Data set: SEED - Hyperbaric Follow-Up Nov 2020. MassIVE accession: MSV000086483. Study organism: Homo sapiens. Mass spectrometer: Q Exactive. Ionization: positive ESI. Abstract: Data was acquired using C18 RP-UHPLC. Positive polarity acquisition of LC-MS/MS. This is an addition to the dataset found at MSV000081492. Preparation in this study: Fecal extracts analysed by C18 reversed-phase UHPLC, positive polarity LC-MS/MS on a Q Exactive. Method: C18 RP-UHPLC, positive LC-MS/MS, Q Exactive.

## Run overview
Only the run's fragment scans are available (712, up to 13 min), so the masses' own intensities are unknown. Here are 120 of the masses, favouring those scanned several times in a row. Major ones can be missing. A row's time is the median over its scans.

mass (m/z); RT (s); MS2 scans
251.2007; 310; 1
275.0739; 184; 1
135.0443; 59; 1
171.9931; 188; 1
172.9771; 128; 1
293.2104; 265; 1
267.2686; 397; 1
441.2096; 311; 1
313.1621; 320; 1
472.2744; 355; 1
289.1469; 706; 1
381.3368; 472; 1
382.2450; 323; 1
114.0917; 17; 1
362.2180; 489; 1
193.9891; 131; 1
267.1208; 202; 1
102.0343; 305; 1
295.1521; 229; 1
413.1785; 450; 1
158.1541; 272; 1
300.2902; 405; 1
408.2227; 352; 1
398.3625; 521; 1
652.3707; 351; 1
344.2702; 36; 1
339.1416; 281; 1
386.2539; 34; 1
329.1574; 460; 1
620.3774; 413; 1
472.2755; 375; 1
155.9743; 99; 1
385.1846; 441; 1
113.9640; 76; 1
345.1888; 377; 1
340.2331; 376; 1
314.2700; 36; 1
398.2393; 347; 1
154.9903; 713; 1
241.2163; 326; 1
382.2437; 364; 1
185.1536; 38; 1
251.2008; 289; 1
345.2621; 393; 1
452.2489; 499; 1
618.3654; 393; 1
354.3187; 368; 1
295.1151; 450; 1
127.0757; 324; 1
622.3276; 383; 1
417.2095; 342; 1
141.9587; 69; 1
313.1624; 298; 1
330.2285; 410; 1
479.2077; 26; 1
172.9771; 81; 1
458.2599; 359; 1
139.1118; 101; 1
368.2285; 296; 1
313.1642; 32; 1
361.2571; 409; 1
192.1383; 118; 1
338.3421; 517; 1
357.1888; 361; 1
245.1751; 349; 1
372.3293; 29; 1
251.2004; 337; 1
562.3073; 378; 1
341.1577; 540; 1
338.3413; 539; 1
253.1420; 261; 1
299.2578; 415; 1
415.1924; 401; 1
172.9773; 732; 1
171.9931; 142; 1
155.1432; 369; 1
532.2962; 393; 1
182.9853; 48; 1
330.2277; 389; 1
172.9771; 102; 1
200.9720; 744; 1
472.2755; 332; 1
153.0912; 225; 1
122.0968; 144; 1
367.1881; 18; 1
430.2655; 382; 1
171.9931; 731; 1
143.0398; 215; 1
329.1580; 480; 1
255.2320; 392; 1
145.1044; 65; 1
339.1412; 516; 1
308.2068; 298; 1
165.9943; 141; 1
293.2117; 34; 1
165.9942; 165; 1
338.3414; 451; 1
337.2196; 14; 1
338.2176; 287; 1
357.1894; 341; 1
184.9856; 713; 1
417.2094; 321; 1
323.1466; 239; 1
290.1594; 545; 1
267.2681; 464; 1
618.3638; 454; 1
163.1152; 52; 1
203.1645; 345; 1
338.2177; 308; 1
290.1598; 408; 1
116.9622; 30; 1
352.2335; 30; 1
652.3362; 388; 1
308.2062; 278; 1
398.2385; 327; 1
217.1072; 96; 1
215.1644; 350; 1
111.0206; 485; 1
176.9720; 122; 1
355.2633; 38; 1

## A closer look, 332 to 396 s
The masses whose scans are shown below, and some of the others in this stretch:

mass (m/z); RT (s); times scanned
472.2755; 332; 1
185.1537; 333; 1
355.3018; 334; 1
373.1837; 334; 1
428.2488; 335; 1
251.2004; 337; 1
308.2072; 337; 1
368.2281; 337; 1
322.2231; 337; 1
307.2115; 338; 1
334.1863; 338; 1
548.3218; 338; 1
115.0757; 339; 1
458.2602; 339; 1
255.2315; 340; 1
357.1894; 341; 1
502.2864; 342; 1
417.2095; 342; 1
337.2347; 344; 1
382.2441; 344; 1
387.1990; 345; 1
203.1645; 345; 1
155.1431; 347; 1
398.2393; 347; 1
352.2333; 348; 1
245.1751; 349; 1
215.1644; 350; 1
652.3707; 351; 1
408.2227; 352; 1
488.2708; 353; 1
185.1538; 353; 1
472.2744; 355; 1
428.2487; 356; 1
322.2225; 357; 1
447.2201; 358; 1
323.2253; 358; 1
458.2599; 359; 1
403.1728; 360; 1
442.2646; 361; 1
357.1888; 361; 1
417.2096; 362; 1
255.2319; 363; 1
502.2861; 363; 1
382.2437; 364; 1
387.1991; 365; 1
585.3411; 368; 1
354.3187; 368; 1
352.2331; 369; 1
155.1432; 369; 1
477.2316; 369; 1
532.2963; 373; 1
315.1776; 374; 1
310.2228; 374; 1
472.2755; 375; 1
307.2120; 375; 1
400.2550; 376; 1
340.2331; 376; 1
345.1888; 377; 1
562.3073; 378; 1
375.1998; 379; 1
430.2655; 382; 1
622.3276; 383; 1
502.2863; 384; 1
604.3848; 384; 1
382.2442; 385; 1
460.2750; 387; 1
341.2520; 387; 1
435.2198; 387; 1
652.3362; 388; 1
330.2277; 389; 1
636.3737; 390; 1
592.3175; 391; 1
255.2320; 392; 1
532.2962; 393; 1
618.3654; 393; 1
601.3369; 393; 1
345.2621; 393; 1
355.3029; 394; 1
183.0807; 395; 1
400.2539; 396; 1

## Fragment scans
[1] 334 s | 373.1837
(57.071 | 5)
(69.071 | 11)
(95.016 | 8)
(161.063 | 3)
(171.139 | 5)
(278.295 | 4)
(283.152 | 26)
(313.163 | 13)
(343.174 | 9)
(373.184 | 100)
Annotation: Tentative composition C16H30NaO8+. (p = 0.55).
Fragment ions:
m/z 57.071 C4H9+
m/z 69.071 C5H9+
m/z 171.139 C10H19O2+
m/z 283.152 C13H24NaO5+ (C3H6O3 lost)
m/z 313.163 C14H26NaO6+ (C2H4O2 lost)
m/z 343.174 C15H28NaO7+ (CH2O lost)
m/z 373.184 C16H30NaO8+ (precursor)

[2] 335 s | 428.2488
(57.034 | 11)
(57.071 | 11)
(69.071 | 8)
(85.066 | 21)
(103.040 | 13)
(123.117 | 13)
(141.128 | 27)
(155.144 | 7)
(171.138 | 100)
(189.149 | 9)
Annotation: Tentative formulas, best first: C18H38NO10+ 0.86. The first would be C18H34O10 as [M+NH4]+. If C18H38NO10+: peaks explained: 189.149 C10H21O3+, 171.138 C10H19O2+, 155.144 C10H19O+, 141.128 C9H17O+, 123.117 C9H15+, 103.040 C4H7O3+, 85.066 C5H9O+, 69.071 C5H9+, 57.071 C4H9+, 57.034 C3H5O+. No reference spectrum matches.

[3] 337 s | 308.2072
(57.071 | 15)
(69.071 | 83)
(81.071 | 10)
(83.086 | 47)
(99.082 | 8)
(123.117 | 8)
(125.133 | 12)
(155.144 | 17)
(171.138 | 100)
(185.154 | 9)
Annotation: Tentative composition C14H30NO6+. (p = 0.51).
Fragment ions:
m/z 57.071 C4H9+
m/z 69.071 C5H9+
m/z 81.071 C6H9+
m/z 83.086 C6H11+
m/z 99.082 C6H11O+
m/z 123.117 C9H15+
m/z 125.133 C9H17+
m/z 155.144 C10H19O+
m/z 171.138 C10H19O2+
m/z 185.154 C11H21O2+

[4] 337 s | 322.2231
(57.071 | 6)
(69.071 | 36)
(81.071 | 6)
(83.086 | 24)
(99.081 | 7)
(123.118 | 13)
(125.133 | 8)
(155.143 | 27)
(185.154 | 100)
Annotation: Ion C15H32NO6+, likely [M+NH4]+ of C15H28O6; structure open. (p = 0.99).
Fragment ions:
m/z 57.071 C4H9+
m/z 69.071 C5H9+
m/z 81.071 C6H9+
m/z 83.086 C6H11+
m/z 99.081 C6H11O+
m/z 123.118 C9H15+
m/z 125.133 C9H17+
m/z 155.143 C10H19O+
m/z 185.154 C11H21O2+
Chance of each structure for C15H28O6 [M+NH4]+:
9-(acetyloxymethoxy)nonoxymethyl acetate, CC(=O)OCOCCCCCCCCCOCOC(C)=O, p=0.24
not listed, p=0.76

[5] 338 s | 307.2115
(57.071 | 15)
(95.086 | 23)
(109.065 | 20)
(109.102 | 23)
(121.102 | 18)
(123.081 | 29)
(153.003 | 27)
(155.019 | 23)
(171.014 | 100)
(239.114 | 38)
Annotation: Fragments with one fitting formula: 121.102 C9H13+, 109.102 C8H13+, 95.086 C7H11+, 57.071 C4H9+. No confident formula. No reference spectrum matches.

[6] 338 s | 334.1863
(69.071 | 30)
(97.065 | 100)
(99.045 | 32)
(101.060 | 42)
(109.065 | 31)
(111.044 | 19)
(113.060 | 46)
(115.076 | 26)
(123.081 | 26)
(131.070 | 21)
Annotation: Ion C15H28NO7+, likely [M+NH4]+ of C15H24O7; structure open. (p = 0.91).
Fragment ions:
m/z 69.071 C5H9+
m/z 97.065 C6H9O+
m/z 99.045 C5H7O2+
m/z 101.060 C5H9O2+
m/z 109.065 C7H9O+
m/z 111.044 C6H7O2+
m/z 113.060 C6H9O2+
m/z 115.076 C6H11O2+
m/z 123.081 C8H11O+
m/z 131.070 C6H11O3+
Chance of each structure for C15H24O7 [M+NH4]+:
CC1(C)OCC(C2OC(C)(C)OC2C2OC(C)(C)OC2=O)O1, p=0.11
not listed, p=0.89

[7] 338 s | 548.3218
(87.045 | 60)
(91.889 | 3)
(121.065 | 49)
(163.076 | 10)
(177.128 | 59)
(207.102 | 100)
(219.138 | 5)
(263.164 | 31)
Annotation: Likely Cc1cc(CCC(=O)OCCOCCOCCOC(=O)CCc2cc(C)c(O)c(C(C)(C)C)c2)ccc1O (C30H42O8, [M+NH4]+). (p = 0.72).
Fragment ions:
m/z 87.045 C4H7O2+
m/z 121.065 C8H9O+ (*Cc1ccc(O)c(C)c1)
m/z 163.076 C10H11O2+ (*C(=O)CCc1ccc(O)c(C)c1)
m/z 177.128 C12H17O+ (*Cc1cc(C)c(O)c(C(C)(C)C)c1)
m/z 207.102 C12H15O3+ (*CCOC(=O)CCc1ccc(O)c(C)c1)
m/z 263.164 C16H23O3+ (*CCOC(=O)CCc1cc(C)c(O)c(C(C)(C)C)c1)
Chance of each structure for C30H42O8 [M+NH4]+:
Cc1cc(CCC(=O)OCCOCCOCCOC(=O)CCc2cc(C)c(O)c(C(C)(C)C)c2)ccc1O, p=0.72
not listed, p=0.28

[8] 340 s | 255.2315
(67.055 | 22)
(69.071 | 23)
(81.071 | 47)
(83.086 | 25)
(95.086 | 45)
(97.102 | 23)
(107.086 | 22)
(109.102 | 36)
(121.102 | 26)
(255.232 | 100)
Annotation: The ion is C16H31O2+. (p = 1.00).
Fragment ions:
m/z 67.055 C5H7+
m/z 69.071 C5H9+
m/z 81.071 C6H9+
m/z 83.086 C6H11+
m/z 95.086 C7H11+
m/z 97.102 C7H13+
m/z 107.086 C8H11+
m/z 109.102 C8H13+
m/z 121.102 C9H13+
m/z 255.232 C16H31O2+ (precursor)

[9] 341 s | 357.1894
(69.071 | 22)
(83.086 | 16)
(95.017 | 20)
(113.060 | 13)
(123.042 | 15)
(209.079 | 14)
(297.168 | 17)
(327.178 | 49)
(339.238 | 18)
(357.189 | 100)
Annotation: Fragments with one fitting formula: 113.060 C6H9O2+, 83.086 C6H11+, 69.071 C5H9+. No confident formula. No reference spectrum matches.

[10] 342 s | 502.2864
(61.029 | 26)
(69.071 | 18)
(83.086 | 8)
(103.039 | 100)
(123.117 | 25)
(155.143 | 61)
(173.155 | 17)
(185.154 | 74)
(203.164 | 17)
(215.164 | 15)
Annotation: Ion C21H44NO12+, likely [M+NH4]+ of C21H40O12; structure open. (p = 0.87).
Fragment ions:
m/z 61.029 C2H5O2+
m/z 69.071 C5H9+
m/z 83.086 C6H11+
m/z 103.039 C4H7O3+
m/z 123.117 C9H15+
m/z 155.143 C10H19O+
m/z 173.155 C10H21O2+
m/z 185.154 C11H21O2+
m/z 203.164 C11H23O3+
m/z 215.164 C12H23O3+

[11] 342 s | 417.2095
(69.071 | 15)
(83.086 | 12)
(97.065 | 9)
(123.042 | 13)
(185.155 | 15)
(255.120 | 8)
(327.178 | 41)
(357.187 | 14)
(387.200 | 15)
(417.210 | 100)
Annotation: Tentative composition C18H34NaO9+. (p = 0.70).
Fragment ions:
m/z 69.071 C5H9+
m/z 83.086 C6H11+
m/z 97.065 C6H9O+
m/z 123.042 C5H8NaO2+
m/z 185.155 C11H21O2+
m/z 327.178 C15H28NaO6+ (C3H6O3 lost)
m/z 387.200 C17H32NaO8+ (CH2O lost)
m/z 417.210 C18H34NaO9+ (precursor)

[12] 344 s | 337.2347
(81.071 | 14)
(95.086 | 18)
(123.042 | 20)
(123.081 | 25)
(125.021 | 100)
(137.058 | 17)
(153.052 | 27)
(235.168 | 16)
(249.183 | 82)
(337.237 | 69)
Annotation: Fragments with one fitting formula: 123.081 C8H11O+, 95.086 C7H11+, 81.071 C6H9+. Tentative formulas, best first: C18H34NaO4+ 0.13. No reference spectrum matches.

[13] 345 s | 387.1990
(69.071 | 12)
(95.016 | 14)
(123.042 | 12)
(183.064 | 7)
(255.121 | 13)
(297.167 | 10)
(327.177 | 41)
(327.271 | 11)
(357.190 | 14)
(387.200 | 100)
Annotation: Ion C17H32NaO8+, likely [M+Na]+ of C17H32O8; structure open. This ion alone may not settle the call. (p = 0.90).
Fragment ions:
m/z 69.071 C5H9+
m/z 123.042 C5H8NaO2+
m/z 183.064 C7H12NaO4+
m/z 255.121 C11H20NaO5+
m/z 297.167 C14H26NaO5+ (C3H6O3 lost)
m/z 357.190 C16H30NaO7+ (CH2O lost)
m/z 387.200 C17H32NaO8+ (precursor)

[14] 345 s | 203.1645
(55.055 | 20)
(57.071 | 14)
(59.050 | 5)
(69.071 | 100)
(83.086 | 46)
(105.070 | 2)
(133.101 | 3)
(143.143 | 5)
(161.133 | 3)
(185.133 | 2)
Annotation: Ion C11H23O3+, likely [M+H]+ of C11H22O3; structure open. (p = 0.98).
Fragment ions:
m/z 55.055 C4H7+
m/z 57.071 C4H9+
m/z 59.050 C3H7O+
m/z 69.071 C5H9+
m/z 83.086 C6H11+
m/z 143.143 C9H19O+ (C2H4O2 lost)

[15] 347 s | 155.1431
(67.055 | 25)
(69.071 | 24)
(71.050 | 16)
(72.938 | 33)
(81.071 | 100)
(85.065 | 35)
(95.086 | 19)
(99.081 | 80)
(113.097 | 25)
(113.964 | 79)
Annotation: Ion C10H19O+, likely [M+H]+ of C10H18O; structure open. (p = 0.97).
Fragment ions:
m/z 67.055 C5H7+ (C5H12O lost)
m/z 69.071 C5H9+ (C5H10O lost)
m/z 71.050 C4H7O+ (C6H12 lost)
m/z 81.071 C6H9+ (C4H10O lost)
m/z 85.065 C5H9O+ (C5H10 lost)
m/z 95.086 C7H11+ (C3H8O lost)
m/z 99.081 C6H11O+ (C4H8 lost)
m/z 113.097 C7H13O+ (C3H6 lost)

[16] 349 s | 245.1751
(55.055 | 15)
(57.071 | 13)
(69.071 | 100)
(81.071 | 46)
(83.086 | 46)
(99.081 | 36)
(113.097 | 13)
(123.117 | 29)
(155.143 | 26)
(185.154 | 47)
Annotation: The ion is C13H25O4+. (p = 1.00).
Fragment ions:
m/z 55.055 C4H7+
m/z 57.071 C4H9+
m/z 69.071 C5H9+
m/z 81.071 C6H9+
m/z 83.086 C6H11+
m/z 99.081 C6H11O+
m/z 113.097 C7H13O+
m/z 123.117 C9H15+
m/z 155.143 C10H19O+ (C3H6O3 lost)
m/z 185.154 C11H21O2+ (C2H4O2 lost)
Chance of each structure for C13H24O4 [M+H]+:
1,4-Nonanediol diacetate, CCCCCC(CCCOC(C)=O)OC(C)=O, p=0.23
acetyloxymethyl decanoate, CCCCCCCCCC(=O)OCOC(C)=O, p=0.03
not listed, p=0.74

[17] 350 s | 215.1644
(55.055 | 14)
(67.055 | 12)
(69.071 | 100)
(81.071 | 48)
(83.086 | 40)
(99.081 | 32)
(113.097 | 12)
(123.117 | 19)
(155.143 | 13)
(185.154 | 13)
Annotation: The ion is C12H23O3+. (p = 1.00).
Fragment ions:
m/z 55.055 C4H7+
m/z 67.055 C5H7+
m/z 69.071 C5H9+
m/z 81.071 C6H9+
m/z 83.086 C6H11+
m/z 99.081 C6H11O+
m/z 113.097 C7H13O+
m/z 123.117 C9H15+ (C3H8O3 lost)
m/z 155.143 C10H19O+ (C2H4O2 lost)
m/z 185.154 C11H21O2+ (CH2O lost)

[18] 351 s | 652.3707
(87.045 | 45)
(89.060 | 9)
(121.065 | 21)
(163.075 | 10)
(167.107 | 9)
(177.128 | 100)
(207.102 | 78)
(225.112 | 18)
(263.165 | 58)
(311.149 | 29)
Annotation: Ion C34H54NO11+, likely [M+NH4]+ of C34H50O11; structure open. (p = 0.77).
Fragment ions:
m/z 87.045 C4H7O2+
m/z 89.060 C4H9O2+
m/z 121.065 C8H9O+
m/z 163.075 C10H11O2+
m/z 167.107 C10H15O2+
m/z 177.128 C12H17O+
m/z 207.102 C12H15O3+
m/z 225.112 C12H17O4+
m/z 263.165 C16H23O3+
m/z 311.149 C16H23O6+

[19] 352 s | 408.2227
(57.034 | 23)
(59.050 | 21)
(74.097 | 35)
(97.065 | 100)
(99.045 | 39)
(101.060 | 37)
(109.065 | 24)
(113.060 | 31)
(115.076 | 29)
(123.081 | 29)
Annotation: The ion is C18H34NO9+. (p = 1.00).
Fragment ions:
m/z 57.034 C3H5O+
m/z 59.050 C3H7O+
m/z 97.065 C6H9O+
m/z 99.045 C5H7O2+
m/z 101.060 C5H9O2+
m/z 109.065 C7H9O+
m/z 113.060 C6H9O2+
m/z 115.076 C6H11O2+
m/z 123.081 C8H11O+

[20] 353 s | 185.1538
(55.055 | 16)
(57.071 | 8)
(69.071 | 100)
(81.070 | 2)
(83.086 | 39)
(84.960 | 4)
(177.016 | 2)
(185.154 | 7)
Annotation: Ion C11H21O2+, likely [M+H]+ of C11H20O2; structure open. (p = 0.88).
Fragment ions:
m/z 55.055 C4H7+
m/z 57.071 C4H9+
m/z 69.071 C5H9+
m/z 83.086 C6H11+
m/z 185.154 C11H21O2+ (precursor)
Chance of each structure for C11H20O2 [M+H]+:
6E-Nonenyl acetate, CCC=CCCCCCOC(C)=O, p=0.05
3,7-dimethyloct-6-en-1-yl formate, CC(C)=CCCC(C)CCOC=O, p=0.05
not listed, p=0.90

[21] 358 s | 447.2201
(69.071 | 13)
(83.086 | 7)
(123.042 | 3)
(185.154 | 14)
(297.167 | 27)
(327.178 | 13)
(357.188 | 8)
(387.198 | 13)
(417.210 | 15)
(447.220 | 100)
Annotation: Neutral losses: CH2O to 417.210. Tentative formulas, best first: C19H36NaO10+ 0.66. The first would be C19H36O10 as [M+Na]+. If C19H36NaO10+: peaks explained: 417.210 C18H34NaO9+, 357.188 C16H30NaO7+, 327.178 C15H28NaO6+, 297.167 C14H26NaO5+, 185.154 C11H21O2+, 123.042 C5H8NaO2+, 83.086 C6H11+, 69.071 C5H9+. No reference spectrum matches.

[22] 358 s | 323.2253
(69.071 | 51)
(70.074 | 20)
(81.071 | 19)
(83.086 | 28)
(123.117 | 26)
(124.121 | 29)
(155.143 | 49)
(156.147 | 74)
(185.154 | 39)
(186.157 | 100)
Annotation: Ion C15H32NO6+, likely [M+NH4]+ of C15H28O6; structure open. What was isolated is the M+1 isotope of that ion. (p = 0.81)

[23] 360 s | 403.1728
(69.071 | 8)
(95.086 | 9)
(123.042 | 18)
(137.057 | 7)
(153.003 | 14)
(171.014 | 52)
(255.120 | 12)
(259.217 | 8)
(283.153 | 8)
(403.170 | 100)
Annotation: Fragments with one fitting formula: 95.086 C7H11+, 69.071 C5H9+. No confident formula. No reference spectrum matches.

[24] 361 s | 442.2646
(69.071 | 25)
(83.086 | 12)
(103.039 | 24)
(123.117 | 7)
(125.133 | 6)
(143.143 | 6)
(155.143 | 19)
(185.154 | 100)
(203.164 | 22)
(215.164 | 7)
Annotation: Tentative formulas, best first: C19H40NO10+ 0.82. The first would be C19H36O10 as [M+NH4]+. If C19H40NO10+: peaks explained: 215.164 C12H23O3+, 203.164 C11H23O3+, 185.154 C11H21O2+, 155.143 C10H19O+, 143.143 C9H19O+, 125.133 C9H17+, 123.117 C9H15+, 103.039 C4H7O3+, 83.086 C6H11+, 69.071 C5H9+. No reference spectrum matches.

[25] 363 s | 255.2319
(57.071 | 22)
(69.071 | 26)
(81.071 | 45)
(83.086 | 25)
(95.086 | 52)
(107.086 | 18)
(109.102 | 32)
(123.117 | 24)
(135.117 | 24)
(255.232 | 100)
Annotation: The ion is C16H31O2+. (p = 1.00).
Fragment ions:
m/z 57.071 C4H9+
m/z 69.071 C5H9+
m/z 81.071 C6H9+
m/z 83.086 C6H11+
m/z 95.086 C7H11+
m/z 107.086 C8H11+
m/z 109.102 C8H13+
m/z 123.117 C9H15+
m/z 135.117 C10H15+
m/z 255.232 C16H31O2+ (precursor)

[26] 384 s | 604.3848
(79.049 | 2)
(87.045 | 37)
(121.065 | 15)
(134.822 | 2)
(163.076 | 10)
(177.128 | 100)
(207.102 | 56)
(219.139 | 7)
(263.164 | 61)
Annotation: Likely Cc1cc(CCC(=O)OCCOCCOCCOC(=O)CCc2cc(C)c(O)c(C(C)(C)C)c2)cc(C(C)(C)C)c1O (C34H50O8, [M+NH4]+). (p = 0.85).
Fragment ions:
m/z 87.045 C4H7O2+
m/z 121.065 C8H9O+
m/z 163.076 C10H11O2+
m/z 177.128 C12H17O+ (*Cc1cc(C)c(O)c(C(C)(C)C)c1)
m/z 207.102 C12H15O3+
m/z 219.139 C14H19O2+ (*C(=O)CCc1cc(C)c(O)c(C(C)(C)C)c1)
m/z 263.164 C16H23O3+ (*CCOC(=O)CCc1cc(C)c(O)c(C(C)(C)C)c1)
Chance of each structure for C34H50O8 [M+NH4]+:
Cc1cc(CCC(=O)OCCOCCOCCOC(=O)CCc2cc(C)c(O)c(C(C)(C)C)c2)cc(C(C)(C)C)c1O, p=0.85
not listed, p=0.15

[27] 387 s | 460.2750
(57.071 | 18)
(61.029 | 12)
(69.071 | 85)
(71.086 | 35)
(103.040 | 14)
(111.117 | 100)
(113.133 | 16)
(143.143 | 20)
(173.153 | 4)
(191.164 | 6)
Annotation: Tentative formulas, best first: C19H42NO11+ 0.57. The first would be C19H38O11 as [M+NH4]+. If C19H42NO11+: fragment formulas: 191.164 C10H23O3+, 143.143 C9H19O+, 113.133 C8H17+, 111.117 C8H15+, 103.040 C4H7O3+, 71.086 C5H11+, 69.071 C5H9+, 61.029 C2H5O2+, 57.071 C4H9+. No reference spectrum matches.

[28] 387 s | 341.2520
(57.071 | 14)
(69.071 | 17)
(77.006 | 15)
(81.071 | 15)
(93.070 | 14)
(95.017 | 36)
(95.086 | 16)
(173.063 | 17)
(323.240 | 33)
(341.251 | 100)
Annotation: Fragments with one fitting formula: 95.086 C7H11+, 93.070 C7H9+, 81.071 C6H9+, 69.071 C5H9+, 57.071 C4H9+. No confident formula. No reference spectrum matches.

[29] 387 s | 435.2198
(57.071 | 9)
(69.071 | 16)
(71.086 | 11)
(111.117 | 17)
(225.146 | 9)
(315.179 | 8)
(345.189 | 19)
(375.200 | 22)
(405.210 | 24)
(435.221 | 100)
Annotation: Ion C18H36NaO10+, likely [M+Na]+ of C18H36O10; structure open. (p = 0.85).
Fragment ions:
m/z 57.071 C4H9+
m/z 69.071 C5H9+
m/z 71.086 C5H11+
m/z 111.117 C8H15+
m/z 225.146 C11H22NaO3+
m/z 315.179 C14H28NaO6+
m/z 345.189 C15H30NaO7+ (C3H6O3 lost)
m/z 375.200 C16H32NaO8+ (C2H4O2 lost)
m/z 405.210 C17H34NaO9+ (CH2O lost)
m/z 435.221 C18H36NaO10+ (precursor)

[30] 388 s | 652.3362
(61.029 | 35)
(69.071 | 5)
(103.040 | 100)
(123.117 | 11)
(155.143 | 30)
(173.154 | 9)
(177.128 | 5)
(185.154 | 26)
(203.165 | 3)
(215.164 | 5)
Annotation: Fragments with one fitting formula: 123.117 C9H15+, 103.040 C4H7O3+, 61.029 C2H5O2+. No confident formula. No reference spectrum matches.

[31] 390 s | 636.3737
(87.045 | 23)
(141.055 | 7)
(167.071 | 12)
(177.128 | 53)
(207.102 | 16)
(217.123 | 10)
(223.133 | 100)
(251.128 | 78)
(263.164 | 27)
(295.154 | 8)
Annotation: Tentative formulas, best first: C34H54NO10+ 0.56. If C34H54NO10+: peaks explained: 295.154 C16H23O5+, 263.164 C16H23O3+, 251.128 C14H19O4+, 223.133 C13H19O3+, 217.123 C14H17O2+, 207.102 C12H15O3+, 177.128 C12H17O+, 167.071 C9H11O3+, 141.055 C7H9O3+, 87.045 C4H7O2+. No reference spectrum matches.

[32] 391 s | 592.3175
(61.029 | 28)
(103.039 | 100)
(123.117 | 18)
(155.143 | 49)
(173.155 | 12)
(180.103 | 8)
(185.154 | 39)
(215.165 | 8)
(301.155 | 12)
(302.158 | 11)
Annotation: Tentative composition C24H50NO15+. (p = 0.66).
Fragment ions:
m/z 61.029 C2H5O2+
m/z 103.039 C4H7O3+
m/z 123.117 C9H15+
m/z 155.143 C10H19O+
m/z 173.155 C10H21O2+
m/z 180.103 C10H14NO2+
m/z 185.154 C11H21O2+
m/z 215.165 C12H23O3+

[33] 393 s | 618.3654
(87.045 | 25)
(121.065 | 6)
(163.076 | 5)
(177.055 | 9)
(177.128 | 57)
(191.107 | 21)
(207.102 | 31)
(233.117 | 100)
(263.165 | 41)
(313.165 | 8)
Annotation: Fragments with one fitting formula: 121.065 C8H9O+, 87.045 C4H7O2+. Tentative formulas, best first: C34H52NO9+ 0.34. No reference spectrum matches.

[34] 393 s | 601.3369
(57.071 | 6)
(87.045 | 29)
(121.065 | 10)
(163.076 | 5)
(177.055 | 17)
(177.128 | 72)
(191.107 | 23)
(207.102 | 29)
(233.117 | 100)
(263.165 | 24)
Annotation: Tentative composition C34H49O9+. (p = 0.57).
Fragment ions:
m/z 57.071 C4H9+
m/z 87.045 C4H7O2+
m/z 121.065 C8H9O+
m/z 163.076 C10H11O2+
m/z 177.055 C10H9O3+
m/z 177.128 C12H17O+
m/z 191.107 C12H15O2+
m/z 207.102 C12H15O3+
m/z 233.117 C14H17O3+
m/z 263.165 C16H23O3+

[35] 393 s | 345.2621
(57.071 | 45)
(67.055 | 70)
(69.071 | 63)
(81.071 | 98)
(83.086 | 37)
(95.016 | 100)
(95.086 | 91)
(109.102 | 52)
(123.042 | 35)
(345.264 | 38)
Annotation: Fragments with one fitting formula: 109.102 C8H13+, 95.086 C7H11+, 83.086 C6H11+, 81.071 C6H9+, 69.071 C5H9+, 67.055 C5H7+, 57.071 C4H9+. No confident formula. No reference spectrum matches.

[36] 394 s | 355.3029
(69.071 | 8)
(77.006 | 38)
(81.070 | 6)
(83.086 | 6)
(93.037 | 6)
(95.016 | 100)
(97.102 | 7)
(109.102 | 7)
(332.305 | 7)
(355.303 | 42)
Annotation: Fragments with one fitting formula: 109.102 C8H13+, 97.102 C7H13+, 83.086 C6H11+, 81.070 C6H9+, 69.071 C5H9+. No confident formula. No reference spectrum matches.

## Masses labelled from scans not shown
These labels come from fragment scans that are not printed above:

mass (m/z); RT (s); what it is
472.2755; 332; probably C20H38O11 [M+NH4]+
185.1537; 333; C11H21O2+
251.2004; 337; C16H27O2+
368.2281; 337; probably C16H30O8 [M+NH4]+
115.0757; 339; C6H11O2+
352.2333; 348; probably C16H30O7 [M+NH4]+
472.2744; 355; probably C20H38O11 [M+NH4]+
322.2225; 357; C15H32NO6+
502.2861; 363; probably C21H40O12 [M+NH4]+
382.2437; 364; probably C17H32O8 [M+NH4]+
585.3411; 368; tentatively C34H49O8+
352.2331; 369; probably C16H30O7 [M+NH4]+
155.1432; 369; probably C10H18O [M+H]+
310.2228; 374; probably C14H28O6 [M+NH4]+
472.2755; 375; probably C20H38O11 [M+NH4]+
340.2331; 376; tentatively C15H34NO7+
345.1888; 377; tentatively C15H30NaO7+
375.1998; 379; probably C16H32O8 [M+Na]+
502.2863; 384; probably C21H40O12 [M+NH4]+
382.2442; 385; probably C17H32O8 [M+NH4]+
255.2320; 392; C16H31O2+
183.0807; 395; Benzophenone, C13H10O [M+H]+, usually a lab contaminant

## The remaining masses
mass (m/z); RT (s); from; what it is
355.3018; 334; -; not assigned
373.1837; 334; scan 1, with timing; probably [M+Na]+ of the molecule that gives 368.2281 (C16H30O8)
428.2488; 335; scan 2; not assigned
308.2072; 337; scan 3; tentatively C14H30NO6+
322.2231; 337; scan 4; probably C15H28O6 [M+NH4]+
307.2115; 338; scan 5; not assigned
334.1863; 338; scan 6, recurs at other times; probably C15H24O7 [M+NH4]+ (perhaps background, or a peak's tail)
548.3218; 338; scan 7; likely Cc1cc(CCC(=O)OCCOCCOCCOC(=O)CCc2cc(C)c(O)c(C(C)(C)C)c2)ccc1O, C30H42O8 [M+NH4]+, usually a lab contaminant
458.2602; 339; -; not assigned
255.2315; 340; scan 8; C16H31O2+
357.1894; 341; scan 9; not assigned
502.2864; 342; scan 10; probably C21H40O12 [M+NH4]+
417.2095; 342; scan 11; tentatively C18H34NaO9+
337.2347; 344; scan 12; not assigned
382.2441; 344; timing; probably [M+NH4]+ of the molecule that gives 387.1990 (C17H32O8)
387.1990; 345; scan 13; probably C17H32O8 [M+Na]+
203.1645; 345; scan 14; probably C11H22O3 [M+H]+
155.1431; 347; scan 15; probably C10H18O [M+H]+
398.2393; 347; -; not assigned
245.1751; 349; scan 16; C13H25O4+
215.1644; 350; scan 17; C12H23O3+
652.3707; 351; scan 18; probably C34H50O11 [M+NH4]+
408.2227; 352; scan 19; C18H34NO9+
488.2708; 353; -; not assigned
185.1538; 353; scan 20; probably C11H20O2 [M+H]+
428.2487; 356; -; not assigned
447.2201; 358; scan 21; not assigned
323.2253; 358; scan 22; perhaps an isotope peak of C15H32NO6+
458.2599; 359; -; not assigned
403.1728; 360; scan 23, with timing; probably [M+K]+ of the molecule that gives 382.2437 (C17H32O8)
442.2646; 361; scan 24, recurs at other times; not assigned (perhaps background, or a peak's tail)
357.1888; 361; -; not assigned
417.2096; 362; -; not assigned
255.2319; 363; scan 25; C16H31O2+
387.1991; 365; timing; probably [M+Na]+ of the molecule that gives 382.2437 (C17H32O8)
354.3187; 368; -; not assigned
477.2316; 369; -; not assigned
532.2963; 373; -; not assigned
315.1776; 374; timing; probably [M+Na]+ of the molecule that gives 310.2228 (C14H28O6)
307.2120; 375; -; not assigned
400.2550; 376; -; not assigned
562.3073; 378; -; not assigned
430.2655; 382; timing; probably [M+NH4]+ of the molecule that gives 435.2198 (C18H36O10)
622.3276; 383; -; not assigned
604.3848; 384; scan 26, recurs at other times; likely Cc1cc(CCC(=O)OCCOCCOCCOC(=O)CCc2cc(C)c(O)c(C(C)(C)C)c2)cc(C(C)(C)C)c1O, C34H50O8 [M+NH4]+, usually a lab contaminant (perhaps background, or a peak's tail)
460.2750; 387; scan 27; not assigned
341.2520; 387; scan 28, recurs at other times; not assigned (perhaps background, or a peak's tail)
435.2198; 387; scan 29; probably C18H36O10 [M+Na]+
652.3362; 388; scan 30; not assigned
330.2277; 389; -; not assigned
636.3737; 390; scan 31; not assigned
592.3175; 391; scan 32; tentatively C24H50NO15+
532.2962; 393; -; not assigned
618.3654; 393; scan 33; not assigned
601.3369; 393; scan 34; tentatively C34H49O9+
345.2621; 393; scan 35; not assigned
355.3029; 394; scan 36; not assigned
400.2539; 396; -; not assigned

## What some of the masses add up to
- At 337 s, 2 masses probably come from one molecule, C16H30O8: 368.2281 [M+NH4]+ and 373.1837 [M+Na]+.
- At 345 s, 2 masses probably come from one molecule, C17H32O8: 387.1990 [M+Na]+ and 382.2441 [M+NH4]+.
- At 364 s, 3 masses probably come from one molecule, C17H32O8: 382.2437 [M+NH4]+, 387.1991 [M+Na]+ and 403.1728 [M+K]+.
- At 374 s, 2 masses probably come from one molecule, C14H28O6: 310.2228 [M+NH4]+ and 315.1776 [M+Na]+.
- At 387 s, 2 masses probably come from one molecule, C18H36O10: 435.2198 [M+Na]+ and 430.2655 [M+NH4]+.